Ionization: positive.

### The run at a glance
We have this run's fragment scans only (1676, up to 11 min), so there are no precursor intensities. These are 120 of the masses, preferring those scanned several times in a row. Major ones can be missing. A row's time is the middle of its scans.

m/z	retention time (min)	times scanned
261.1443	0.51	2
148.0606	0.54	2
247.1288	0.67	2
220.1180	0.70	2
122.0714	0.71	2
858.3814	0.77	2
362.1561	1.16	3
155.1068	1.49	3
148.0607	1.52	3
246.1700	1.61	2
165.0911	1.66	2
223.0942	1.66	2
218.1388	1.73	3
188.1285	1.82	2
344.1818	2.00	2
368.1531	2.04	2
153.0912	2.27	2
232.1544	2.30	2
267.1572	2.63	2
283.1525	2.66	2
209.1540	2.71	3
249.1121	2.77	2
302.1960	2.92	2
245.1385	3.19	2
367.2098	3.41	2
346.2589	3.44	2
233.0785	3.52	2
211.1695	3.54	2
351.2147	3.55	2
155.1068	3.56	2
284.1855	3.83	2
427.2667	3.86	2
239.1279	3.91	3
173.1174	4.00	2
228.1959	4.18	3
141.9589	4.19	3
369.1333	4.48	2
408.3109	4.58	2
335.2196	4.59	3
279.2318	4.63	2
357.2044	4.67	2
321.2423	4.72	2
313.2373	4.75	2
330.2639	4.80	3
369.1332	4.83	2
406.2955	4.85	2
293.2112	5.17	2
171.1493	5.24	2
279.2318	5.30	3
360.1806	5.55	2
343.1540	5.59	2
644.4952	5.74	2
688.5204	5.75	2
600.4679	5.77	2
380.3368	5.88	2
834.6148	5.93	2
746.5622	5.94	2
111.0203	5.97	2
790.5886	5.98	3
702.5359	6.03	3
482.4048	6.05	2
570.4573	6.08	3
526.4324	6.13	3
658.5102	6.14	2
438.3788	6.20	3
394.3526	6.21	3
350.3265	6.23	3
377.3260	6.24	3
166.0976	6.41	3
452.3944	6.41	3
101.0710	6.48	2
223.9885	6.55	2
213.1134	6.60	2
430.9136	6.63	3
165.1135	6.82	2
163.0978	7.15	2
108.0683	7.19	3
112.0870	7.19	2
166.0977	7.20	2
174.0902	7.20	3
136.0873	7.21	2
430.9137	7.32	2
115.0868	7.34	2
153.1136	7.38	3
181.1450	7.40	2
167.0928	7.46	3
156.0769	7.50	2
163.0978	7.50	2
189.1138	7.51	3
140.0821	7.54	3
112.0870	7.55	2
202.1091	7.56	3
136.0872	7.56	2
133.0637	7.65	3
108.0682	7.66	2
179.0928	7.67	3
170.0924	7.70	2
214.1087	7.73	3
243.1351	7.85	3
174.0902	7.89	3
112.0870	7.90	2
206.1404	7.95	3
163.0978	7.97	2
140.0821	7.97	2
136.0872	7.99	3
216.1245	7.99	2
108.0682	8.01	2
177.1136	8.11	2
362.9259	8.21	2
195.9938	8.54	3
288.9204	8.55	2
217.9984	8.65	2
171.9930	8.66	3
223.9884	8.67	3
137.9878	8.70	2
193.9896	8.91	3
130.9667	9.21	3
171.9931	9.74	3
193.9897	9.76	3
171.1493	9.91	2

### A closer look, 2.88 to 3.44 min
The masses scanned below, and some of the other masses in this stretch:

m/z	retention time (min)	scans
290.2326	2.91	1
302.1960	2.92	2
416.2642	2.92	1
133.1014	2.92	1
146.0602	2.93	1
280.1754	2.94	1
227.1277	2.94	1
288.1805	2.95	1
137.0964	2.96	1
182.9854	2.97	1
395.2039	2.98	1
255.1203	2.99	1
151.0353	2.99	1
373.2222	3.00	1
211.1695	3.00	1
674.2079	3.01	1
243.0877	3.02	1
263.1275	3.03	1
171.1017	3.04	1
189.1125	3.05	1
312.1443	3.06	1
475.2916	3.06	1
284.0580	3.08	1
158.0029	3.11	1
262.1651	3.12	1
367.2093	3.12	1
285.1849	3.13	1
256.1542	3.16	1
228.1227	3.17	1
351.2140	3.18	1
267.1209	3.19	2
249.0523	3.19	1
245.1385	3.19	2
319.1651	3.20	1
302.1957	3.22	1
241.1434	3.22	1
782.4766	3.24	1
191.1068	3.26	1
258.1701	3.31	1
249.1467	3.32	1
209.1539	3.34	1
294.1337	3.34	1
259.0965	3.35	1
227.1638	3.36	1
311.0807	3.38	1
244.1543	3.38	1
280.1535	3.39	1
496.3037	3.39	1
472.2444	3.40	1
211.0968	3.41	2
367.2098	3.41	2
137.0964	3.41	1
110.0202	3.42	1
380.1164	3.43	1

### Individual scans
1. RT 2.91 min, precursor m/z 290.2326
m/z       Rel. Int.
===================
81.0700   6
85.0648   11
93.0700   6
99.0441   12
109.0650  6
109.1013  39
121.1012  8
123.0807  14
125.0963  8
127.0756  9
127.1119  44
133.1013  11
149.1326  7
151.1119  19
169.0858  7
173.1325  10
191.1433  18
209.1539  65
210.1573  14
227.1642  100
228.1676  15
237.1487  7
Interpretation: Likely formula C15H28O4 ([M+NH4]+, ion C15H32NO4+).
Annotated peaks: 81.0700 C6H9+ | 85.0648 C5H9O+ | 93.0700 C7H9+ | 99.0441 C5H7O2+ | 109.0650 C7H9O+ | 109.1013 C8H13+ | 121.1012 C9H13+ | 123.0807 C8H11O+ | 125.0963 C8H13O+ | 127.0756 C7H11O2+ | 127.1119 C8H15O+ | 133.1013 C10H13+ | 149.1326 C11H17+ | 151.1119 C10H15O+ | 173.1325 C13H17+ | 191.1433 C13H19O+ | 209.1539 C13H21O2+ | 227.1642 C13H23O3+

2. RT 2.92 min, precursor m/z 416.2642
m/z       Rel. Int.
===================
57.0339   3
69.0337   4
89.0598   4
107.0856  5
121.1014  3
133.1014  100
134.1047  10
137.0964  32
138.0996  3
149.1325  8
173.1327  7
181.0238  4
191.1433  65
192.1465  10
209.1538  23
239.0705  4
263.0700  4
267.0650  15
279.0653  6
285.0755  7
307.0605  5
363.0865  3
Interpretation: Likely formula C21H34O7 ([M+NH4]+, ion C21H38NO7+).
Annotated peaks: 107.0856 C8H11+ | 133.1014 C10H13+ | 137.0964 C9H13O+ | 149.1325 C11H17+ | 173.1327 C13H17+ | 191.1433 C13H19O+ | 209.1538 C13H21O2+

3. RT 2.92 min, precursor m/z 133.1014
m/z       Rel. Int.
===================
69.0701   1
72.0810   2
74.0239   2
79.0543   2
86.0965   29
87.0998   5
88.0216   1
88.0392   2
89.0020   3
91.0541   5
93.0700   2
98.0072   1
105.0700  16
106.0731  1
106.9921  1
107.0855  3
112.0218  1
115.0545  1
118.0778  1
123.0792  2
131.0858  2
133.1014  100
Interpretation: Precursor loses C2H4 to 105.0700, C3H6 to 91.0541. Small ions: 131.0858 C10H11+, 107.0855 C8H11+, 105.0700 C8H9+, 93.0700 C7H9+, 91.0541 C7H7+, 79.0543 C6H7+. Commonly read as 91.0541 (benzyl or tropylium), though other structures fit.

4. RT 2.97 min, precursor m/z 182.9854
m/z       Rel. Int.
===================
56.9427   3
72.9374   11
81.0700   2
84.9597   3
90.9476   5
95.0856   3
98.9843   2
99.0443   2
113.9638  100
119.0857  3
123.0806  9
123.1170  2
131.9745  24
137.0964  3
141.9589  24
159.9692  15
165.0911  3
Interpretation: Reads as inorganic or metal-containing ion.

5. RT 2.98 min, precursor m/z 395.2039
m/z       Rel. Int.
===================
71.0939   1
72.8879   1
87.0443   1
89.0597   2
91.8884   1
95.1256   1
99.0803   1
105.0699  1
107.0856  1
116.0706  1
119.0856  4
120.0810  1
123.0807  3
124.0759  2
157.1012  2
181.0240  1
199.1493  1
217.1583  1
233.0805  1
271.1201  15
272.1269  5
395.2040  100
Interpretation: Ion formula C19H32NaO7+; adduct and structure open. Another ion of the same compound would help confirm this.

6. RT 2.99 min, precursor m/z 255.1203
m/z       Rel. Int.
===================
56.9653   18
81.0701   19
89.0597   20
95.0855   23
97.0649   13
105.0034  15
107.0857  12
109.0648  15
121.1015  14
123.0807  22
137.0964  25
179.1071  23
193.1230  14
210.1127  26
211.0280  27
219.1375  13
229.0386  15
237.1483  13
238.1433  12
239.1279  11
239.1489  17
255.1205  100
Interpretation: Best ion formula, uncertain: C11H20NaO5+. This scan alone may not settle the call.
Annotated peaks: 81.0701 C6H9+ | 89.0597 C4H9O2+ | 95.0855 C7H11+ | 97.0649 C6H9O+ | 107.0857 C8H11+ | 109.0648 C7H9O+ | 121.1015 C9H13+ | 123.0807 C8H11O+ | 137.0964 C9H13O+ | 179.1071 C11H15O2+ | 255.1205 C11H20NaO5+ precursor

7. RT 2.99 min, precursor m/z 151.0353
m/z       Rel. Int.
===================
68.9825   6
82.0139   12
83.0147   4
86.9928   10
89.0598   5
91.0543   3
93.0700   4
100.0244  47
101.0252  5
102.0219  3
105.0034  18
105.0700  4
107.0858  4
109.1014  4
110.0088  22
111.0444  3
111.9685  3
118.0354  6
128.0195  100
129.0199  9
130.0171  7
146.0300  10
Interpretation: Likely magnesium adduct ion: MgC5H7N2O2+.

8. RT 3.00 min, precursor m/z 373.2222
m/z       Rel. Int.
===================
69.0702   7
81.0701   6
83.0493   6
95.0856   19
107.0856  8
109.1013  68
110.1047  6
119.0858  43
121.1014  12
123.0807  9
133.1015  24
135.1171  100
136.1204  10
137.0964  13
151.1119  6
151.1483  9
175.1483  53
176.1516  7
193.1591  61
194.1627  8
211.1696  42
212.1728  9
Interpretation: Likely formula C19H32O7 ([M+H]+, ion C19H33O7+).
Annotated peaks: 69.0702 C5H9+ | 81.0701 C6H9+ | 83.0493 C5H7O+ | 95.0856 C7H11+ | 107.0856 C8H11+ | 109.1013 C8H13+ | 119.0858 C9H11+ | 121.1014 C9H13+ | 123.0807 C8H11O+ | 133.1015 C10H13+ | 135.1171 C10H15+ | 137.0964 C9H13O+ | 151.1119 C10H15O+ | 151.1483 C11H19+ | 175.1483 C13H19+ | 193.1591 C13H21O+ | 211.1696 C13H23O2+
Candidates for C19H32O7 [M+H]+, with the chance of each: 12% CC1=CC(=O)CC(C)(C)C1CCC(C)OC1OC(CO)C(O)C(O)C1O | 88% something else

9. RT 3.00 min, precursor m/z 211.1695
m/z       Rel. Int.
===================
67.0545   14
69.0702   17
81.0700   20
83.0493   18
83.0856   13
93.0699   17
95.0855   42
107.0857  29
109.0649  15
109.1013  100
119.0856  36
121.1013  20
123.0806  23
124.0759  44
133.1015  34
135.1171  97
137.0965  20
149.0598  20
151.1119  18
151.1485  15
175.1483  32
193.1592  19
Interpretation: Likely formula C13H22O2 ([M+H]+, ion C13H23O2+).
Annotated peaks: 67.0545 C5H7+ | 69.0702 C5H9+ | 81.0700 C6H9+ | 83.0493 C5H7O+ | 83.0856 C6H11+ | 93.0699 C7H9+ | 95.0855 C7H11+ | 107.0857 C8H11+ | 109.0649 C7H9O+ | 109.1013 C8H13+ | 121.1013 C9H13+ (loss of C4H10O2) | 123.0806 C8H11O+ (loss of C5H12O) | 133.1015 C10H13+ | 135.1171 C10H15+ (loss of C3H8O2) | 137.0965 C9H13O+ (loss of C4H10O) | 151.1119 C10H15O+ (loss of C3H8O) | 151.1485 C11H19+ (loss of C2H4O2) | 175.1483 C13H19+ (loss of 2 H2O) | 193.1592 C13H21O+ (loss of H2O)

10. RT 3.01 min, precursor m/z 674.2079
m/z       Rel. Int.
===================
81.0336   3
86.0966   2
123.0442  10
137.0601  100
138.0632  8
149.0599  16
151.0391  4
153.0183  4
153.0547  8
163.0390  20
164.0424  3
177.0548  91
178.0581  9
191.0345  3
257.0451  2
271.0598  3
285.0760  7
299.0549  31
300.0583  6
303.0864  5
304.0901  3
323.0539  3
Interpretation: Likely formula C32H32O15 ([M+NH4]+, ion C32H36NO15+).
Annotated peaks: 123.0442 C7H7O2+ | 137.0601 C8H9O2+ | 149.0599 C9H9O2+ | 151.0391 C8H7O3+ | 153.0183 C7H5O4+ | 153.0547 C8H9O3+ | 163.0390 C9H7O3+ | 177.0548 C10H9O3+ | 285.0760 C16H13O5+ | 299.0549 C16H11O6+ | 303.0864 C16H15O6+

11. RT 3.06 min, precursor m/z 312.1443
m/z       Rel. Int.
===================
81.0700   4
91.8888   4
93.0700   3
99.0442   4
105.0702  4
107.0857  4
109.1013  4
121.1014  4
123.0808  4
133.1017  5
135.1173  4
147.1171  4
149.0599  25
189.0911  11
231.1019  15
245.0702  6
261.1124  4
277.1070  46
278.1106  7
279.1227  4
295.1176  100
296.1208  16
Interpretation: Likely formula C15H18O6 ([M+NH4]+, ion C15H22NO6+).
Annotated peaks: 99.0442 C5H7O2+ | 105.0702 C8H9+ | 109.1013 C8H13+ | 123.0808 C8H11O+ | 133.1017 C10H13+ | 135.1173 C10H15+ | 149.0599 C9H9O2+ | 189.0911 C12H13O2+ | 231.1019 C14H15O3+ | 277.1070 C15H17O5+ (loss of H2O + NH3) | 295.1176 C15H19O6+ (loss of NH3)

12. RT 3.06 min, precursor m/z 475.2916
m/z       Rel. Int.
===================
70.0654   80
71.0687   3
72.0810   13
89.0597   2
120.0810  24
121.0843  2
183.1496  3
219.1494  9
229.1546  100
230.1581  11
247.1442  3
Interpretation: Ion formula C25H39N4O5+; adduct and structure open. Likely class: Polypeptides.
Annotated peaks: 70.0654 C4H8N+ | 72.0810 C4H10N+ | 120.0810 C8H10N+ | 219.1494 C13H19N2O+ | 229.1546 C11H21N2O3+

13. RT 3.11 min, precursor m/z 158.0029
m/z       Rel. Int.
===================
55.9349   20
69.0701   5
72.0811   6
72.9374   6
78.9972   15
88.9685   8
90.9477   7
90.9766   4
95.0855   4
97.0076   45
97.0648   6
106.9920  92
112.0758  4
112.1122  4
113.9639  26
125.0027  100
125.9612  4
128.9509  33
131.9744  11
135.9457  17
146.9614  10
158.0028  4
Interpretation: Not annotated.

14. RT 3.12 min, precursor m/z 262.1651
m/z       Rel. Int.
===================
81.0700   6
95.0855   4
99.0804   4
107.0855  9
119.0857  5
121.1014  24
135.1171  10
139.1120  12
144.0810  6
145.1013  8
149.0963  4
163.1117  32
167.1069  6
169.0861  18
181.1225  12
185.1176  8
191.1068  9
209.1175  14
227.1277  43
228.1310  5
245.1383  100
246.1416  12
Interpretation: Ion formula C12H24NO5+; adduct and structure open.
Annotated peaks: 81.0700 C6H9+ | 95.0855 C7H11+ | 107.0855 C8H11+ | 119.0857 C9H11+ | 121.1014 C9H13+ | 135.1171 C10H15+ | 139.1120 C9H15O+ | 145.1013 C11H13+ | 149.0963 C10H13O+ | 163.1117 C11H15O+ | 167.1069 C10H15O2+ | 169.0861 C9H13O3+ | 181.1225 C11H17O2+ | 185.1176 C10H17O3+ (loss of C2H7NO2) | 191.1068 C12H15O2+ | 209.1175 C12H17O3+ (loss of 2 H2O + NH3) | 227.1277 C12H19O4+ (loss of H2O + NH3) | 245.1383 C12H21O5+ (loss of NH3)

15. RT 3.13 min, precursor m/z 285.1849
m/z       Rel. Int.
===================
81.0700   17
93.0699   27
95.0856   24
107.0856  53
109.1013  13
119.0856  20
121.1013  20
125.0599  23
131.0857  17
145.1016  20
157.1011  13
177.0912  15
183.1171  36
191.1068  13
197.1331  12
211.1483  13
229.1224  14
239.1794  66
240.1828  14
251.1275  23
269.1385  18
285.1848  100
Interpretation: Ion formula C19H25O2+; adduct and structure open.
Annotated peaks: 81.0700 C6H9+ | 93.0699 C7H9+ | 95.0856 C7H11+ | 107.0856 C8H11+ | 109.1013 C8H13+ | 119.0856 C9H11+ | 121.1013 C9H13+ | 125.0599 C7H9O2+ | 131.0857 C10H11+ | 145.1016 C11H13+ | 157.1011 C12H13+ | 177.0912 C11H13O2+ | 183.1171 C14H15+ | 191.1068 C12H15O2+ (loss of C7H10) | 197.1331 C15H17+ (loss of C4H8O2) | 211.1483 C16H19+ (loss of C3H6O2) | 229.1224 C15H17O2+ (loss of C4H8) | 239.1794 C18H23+ (loss of CH2O2) | 285.1848 C19H25O2+ precursor

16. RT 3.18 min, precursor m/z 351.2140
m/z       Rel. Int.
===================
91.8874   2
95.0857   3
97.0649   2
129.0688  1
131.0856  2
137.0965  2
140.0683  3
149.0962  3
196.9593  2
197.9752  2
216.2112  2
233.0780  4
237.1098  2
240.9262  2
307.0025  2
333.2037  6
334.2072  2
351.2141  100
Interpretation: Best ion formula, uncertain: C18H32NaO5+. This scan alone may not settle the call.

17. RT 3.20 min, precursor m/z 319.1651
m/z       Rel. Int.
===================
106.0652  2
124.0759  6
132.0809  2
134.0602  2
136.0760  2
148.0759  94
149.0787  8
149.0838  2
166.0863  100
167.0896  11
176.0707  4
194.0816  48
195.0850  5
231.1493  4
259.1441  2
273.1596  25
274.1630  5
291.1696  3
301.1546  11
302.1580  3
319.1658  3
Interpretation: Likely formula C17H22N2O4 ([M+H]+, ion C17H23N2O4+).
Annotated peaks: 124.0759 C7H10NO+ | 148.0759 C9H10NO+ | 166.0863 C9H12NO2+ | 194.0816 C10H12NO3+ | 273.1596 C16H21N2O2+ (loss of CH2O2) | 301.1546 C17H21N2O3+ (loss of H2O) | 319.1658 C17H23N2O4+ precursor

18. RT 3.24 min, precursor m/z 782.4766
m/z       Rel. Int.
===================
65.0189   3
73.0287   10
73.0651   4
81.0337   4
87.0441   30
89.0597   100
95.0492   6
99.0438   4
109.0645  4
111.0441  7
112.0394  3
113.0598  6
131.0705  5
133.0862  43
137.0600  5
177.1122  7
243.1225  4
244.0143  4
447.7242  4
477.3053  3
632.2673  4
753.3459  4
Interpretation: Small ions: 133.0862 C6H13O3+, 113.0598 C6H9O2+, 111.0441 C6H7O2+, 95.0492 C6H7O+, 89.0597 C4H9O2+, 87.0441 C4H7O2+, 73.0287 C3H5O2+. Commonly read as 133.0862 (polyethylene glycol unit), 89.0597 (polyethylene glycol unit), though other structures fit.

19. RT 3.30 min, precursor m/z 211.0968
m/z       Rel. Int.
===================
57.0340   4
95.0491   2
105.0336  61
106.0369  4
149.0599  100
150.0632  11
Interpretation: Likely formula C11H14O4 ([M+H]+, ion C11H15O4+). Likely class: Benzene and substituted derivatives.
Annotated peaks: 57.0340 C3H5O+ | 105.0336 C7H5O+ | 149.0599 C9H9O2+ (loss of C2H6O2)
Candidates for C11H14O4 [M+H]+, with the chance of each: 54% 2-(2-Hydroxyethoxy)ethyl benzoate, O=C(OCCOCCO)c1ccccc1 | 46% something else

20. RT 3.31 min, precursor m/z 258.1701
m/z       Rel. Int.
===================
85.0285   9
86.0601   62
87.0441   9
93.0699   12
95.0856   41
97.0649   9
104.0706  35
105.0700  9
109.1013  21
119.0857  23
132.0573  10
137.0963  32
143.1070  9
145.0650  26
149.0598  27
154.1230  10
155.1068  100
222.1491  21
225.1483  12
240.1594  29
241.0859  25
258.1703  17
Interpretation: Likely formula C13H23NO4 ([M+H]+, ion C13H24NO4+).
Annotated peaks: 85.0285 C4H5O2+ | 86.0601 C4H8NO+ | 87.0441 C4H7O2+ | 93.0699 C7H9+ | 95.0856 C7H11+ | 97.0649 C6H9O+ | 104.0706 C4H10NO2+ | 105.0700 C8H9+ | 109.1013 C8H13+ | 119.0857 C9H11+ | 132.0573 C9H8O+• | 137.0963 C9H13O+ | 143.1070 C8H15O2+ | 145.0650 C10H9O+ | 154.1230 C9H16NO+ | 155.1068 C9H15O2+ | 222.1491 C13H20NO2+ (loss of 2 H2O) | 240.1594 C13H22NO3+ (loss of H2O) | 258.1703 C13H24NO4+ precursor

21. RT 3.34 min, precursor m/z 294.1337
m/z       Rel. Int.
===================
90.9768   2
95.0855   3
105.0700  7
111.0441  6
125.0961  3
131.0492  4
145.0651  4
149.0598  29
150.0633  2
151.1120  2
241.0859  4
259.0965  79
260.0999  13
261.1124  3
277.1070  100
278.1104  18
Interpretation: Likely formula C15H16O5 ([M+NH4]+, ion C15H20NO5+).
Annotated peaks: 105.0700 C8H9+ | 111.0441 C6H7O2+ | 149.0598 C9H9O2+ | 259.0965 C15H15O4+ (loss of H2O + NH3) | 277.1070 C15H17O5+ (loss of NH3)

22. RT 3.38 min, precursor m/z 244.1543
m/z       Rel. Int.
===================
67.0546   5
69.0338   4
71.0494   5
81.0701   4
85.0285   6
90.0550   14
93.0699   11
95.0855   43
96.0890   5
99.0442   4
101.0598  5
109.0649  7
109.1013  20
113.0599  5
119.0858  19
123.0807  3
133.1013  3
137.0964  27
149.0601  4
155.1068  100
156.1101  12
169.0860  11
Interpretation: Ion formula C12H22NO4+; adduct and structure open.
Annotated peaks: 67.0546 C5H7+ | 71.0494 C4H7O+ | 85.0285 C4H5O2+ | 90.0550 C3H8NO2+ | 93.0699 C7H9+ | 95.0855 C7H11+ | 99.0442 C5H7O2+ | 101.0598 C5H9O2+ | 109.0649 C7H9O+ | 109.1013 C8H13+ | 113.0599 C6H9O2+ | 119.0858 C9H11+ | 137.0964 C9H13O+ | 155.1068 C9H15O2+ (loss of C3H7NO2) | 169.0860 C9H13O3+ (loss of C3H9NO)

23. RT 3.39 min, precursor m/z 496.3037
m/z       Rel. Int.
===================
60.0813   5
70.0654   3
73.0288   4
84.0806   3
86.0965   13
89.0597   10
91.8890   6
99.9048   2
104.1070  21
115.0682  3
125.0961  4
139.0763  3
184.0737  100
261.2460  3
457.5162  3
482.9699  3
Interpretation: Lipid PC 15:0 (C23H46NO8P, [M+H]+); chains and positions are not fixed.
Annotated peaks: 60.0813 C3H10N+ | 73.0288 C3H5O2+ | 86.0965 C5H12N+ | 89.0597 C4H9O2+ | 104.1070 C5H14NO+ | 184.0737 C5H15NO4P+

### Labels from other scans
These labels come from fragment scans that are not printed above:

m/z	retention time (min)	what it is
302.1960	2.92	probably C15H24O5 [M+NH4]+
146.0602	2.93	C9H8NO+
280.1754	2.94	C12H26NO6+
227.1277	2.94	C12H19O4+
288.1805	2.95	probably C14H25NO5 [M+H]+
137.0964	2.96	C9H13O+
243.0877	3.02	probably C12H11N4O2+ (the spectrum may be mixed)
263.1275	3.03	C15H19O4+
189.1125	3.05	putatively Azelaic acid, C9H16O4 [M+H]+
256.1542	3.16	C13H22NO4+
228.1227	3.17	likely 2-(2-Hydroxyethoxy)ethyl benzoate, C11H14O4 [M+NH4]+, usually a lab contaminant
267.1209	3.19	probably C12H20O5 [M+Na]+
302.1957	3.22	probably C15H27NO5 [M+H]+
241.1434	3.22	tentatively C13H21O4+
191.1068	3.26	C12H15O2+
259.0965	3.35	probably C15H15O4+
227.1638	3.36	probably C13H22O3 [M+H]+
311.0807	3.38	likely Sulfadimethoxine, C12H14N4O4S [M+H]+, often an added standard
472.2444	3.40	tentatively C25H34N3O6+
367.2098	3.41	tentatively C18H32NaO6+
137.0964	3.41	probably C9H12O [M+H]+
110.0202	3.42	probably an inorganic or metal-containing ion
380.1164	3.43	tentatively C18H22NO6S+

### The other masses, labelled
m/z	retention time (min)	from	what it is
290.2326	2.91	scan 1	probably C15H28O4 [M+NH4]+
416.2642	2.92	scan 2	probably C21H34O7 [M+NH4]+
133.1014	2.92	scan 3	no label
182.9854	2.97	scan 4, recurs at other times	probably an inorganic or metal-containing ion (perhaps background, or a peak's tail)
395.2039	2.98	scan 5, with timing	probably [M+Na]+ of the molecule that gives 373.2222 (C19H32O7)
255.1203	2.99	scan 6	tentatively C11H20NaO5+
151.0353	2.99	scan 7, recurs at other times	probably a magnesium adduct ion (perhaps background, or a peak's tail)
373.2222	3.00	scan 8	probably C19H32O7 [M+H]+
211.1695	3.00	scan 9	probably C13H22O2 [M+H]+
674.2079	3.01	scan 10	probably C32H32O15 [M+NH4]+
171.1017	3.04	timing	probably [M+H-H2O]+ of the molecule that gives 189.1125 (putatively Azelaic acid)
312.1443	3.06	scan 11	probably C15H18O6 [M+NH4]+
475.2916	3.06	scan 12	C25H39N4O5+
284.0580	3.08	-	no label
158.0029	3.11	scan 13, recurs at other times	no label (perhaps background, or a peak's tail)
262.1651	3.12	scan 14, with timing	probably [M+NH4]+ of the molecule that gives 267.1209 (C12H20O5)
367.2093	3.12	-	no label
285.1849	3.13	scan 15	C19H25O2+
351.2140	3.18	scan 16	tentatively C18H32NaO5+
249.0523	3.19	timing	probably [M+K]+ of the molecule that gives 228.1227 (likely 2-(2-Hydroxyethoxy)ethyl benzoate), usually a lab contaminant
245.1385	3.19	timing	probably [M+H]+ of the molecule that gives 267.1209 (C12H20O5)
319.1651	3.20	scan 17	probably C17H22N2O4 [M+H]+
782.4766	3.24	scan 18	no label
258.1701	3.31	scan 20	probably C13H23NO4 [M+H]+
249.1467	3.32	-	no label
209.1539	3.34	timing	probably [M+H-H2O]+ of the molecule that gives 227.1638 (C13H22O3)
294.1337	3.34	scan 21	probably C15H16O5 [M+NH4]+
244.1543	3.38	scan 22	C12H22NO4+
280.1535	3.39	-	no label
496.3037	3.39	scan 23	PC 15:0, C23H46NO8P [M+H]+
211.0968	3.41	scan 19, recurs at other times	probably C11H14O4 [M+H]+ (perhaps background, or a peak's tail)

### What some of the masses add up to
- At 3.00 min, 2 masses probably come from one molecule, C19H32O7: 373.2222 [M+H]+ and 395.2039 [M+Na]+.
- At 3.05 min, 2 masses probably come from one molecule, putatively Azelaic acid (C9H16O4): 189.1125 [M+H]+ and 171.1017 [M+H-H2O]+.
- At 3.17 min, 2 masses probably come from one molecule, likely 2-(2-Hydroxyethoxy)ethyl benzoate (C11H14O4), usually a lab contaminant: 228.1227 [M+NH4]+ and 249.0523 [M+K]+.
- At 3.19 min, 3 masses probably come from one molecule, C12H20O5: 267.1209 [M+Na]+, 245.1385 [M+H]+ and 262.1651 [M+NH4]+.
- At 3.36 min, 2 masses probably come from one molecule, C13H22O3: 227.1638 [M+H]+ and 209.1539 [M+H-H2O]+.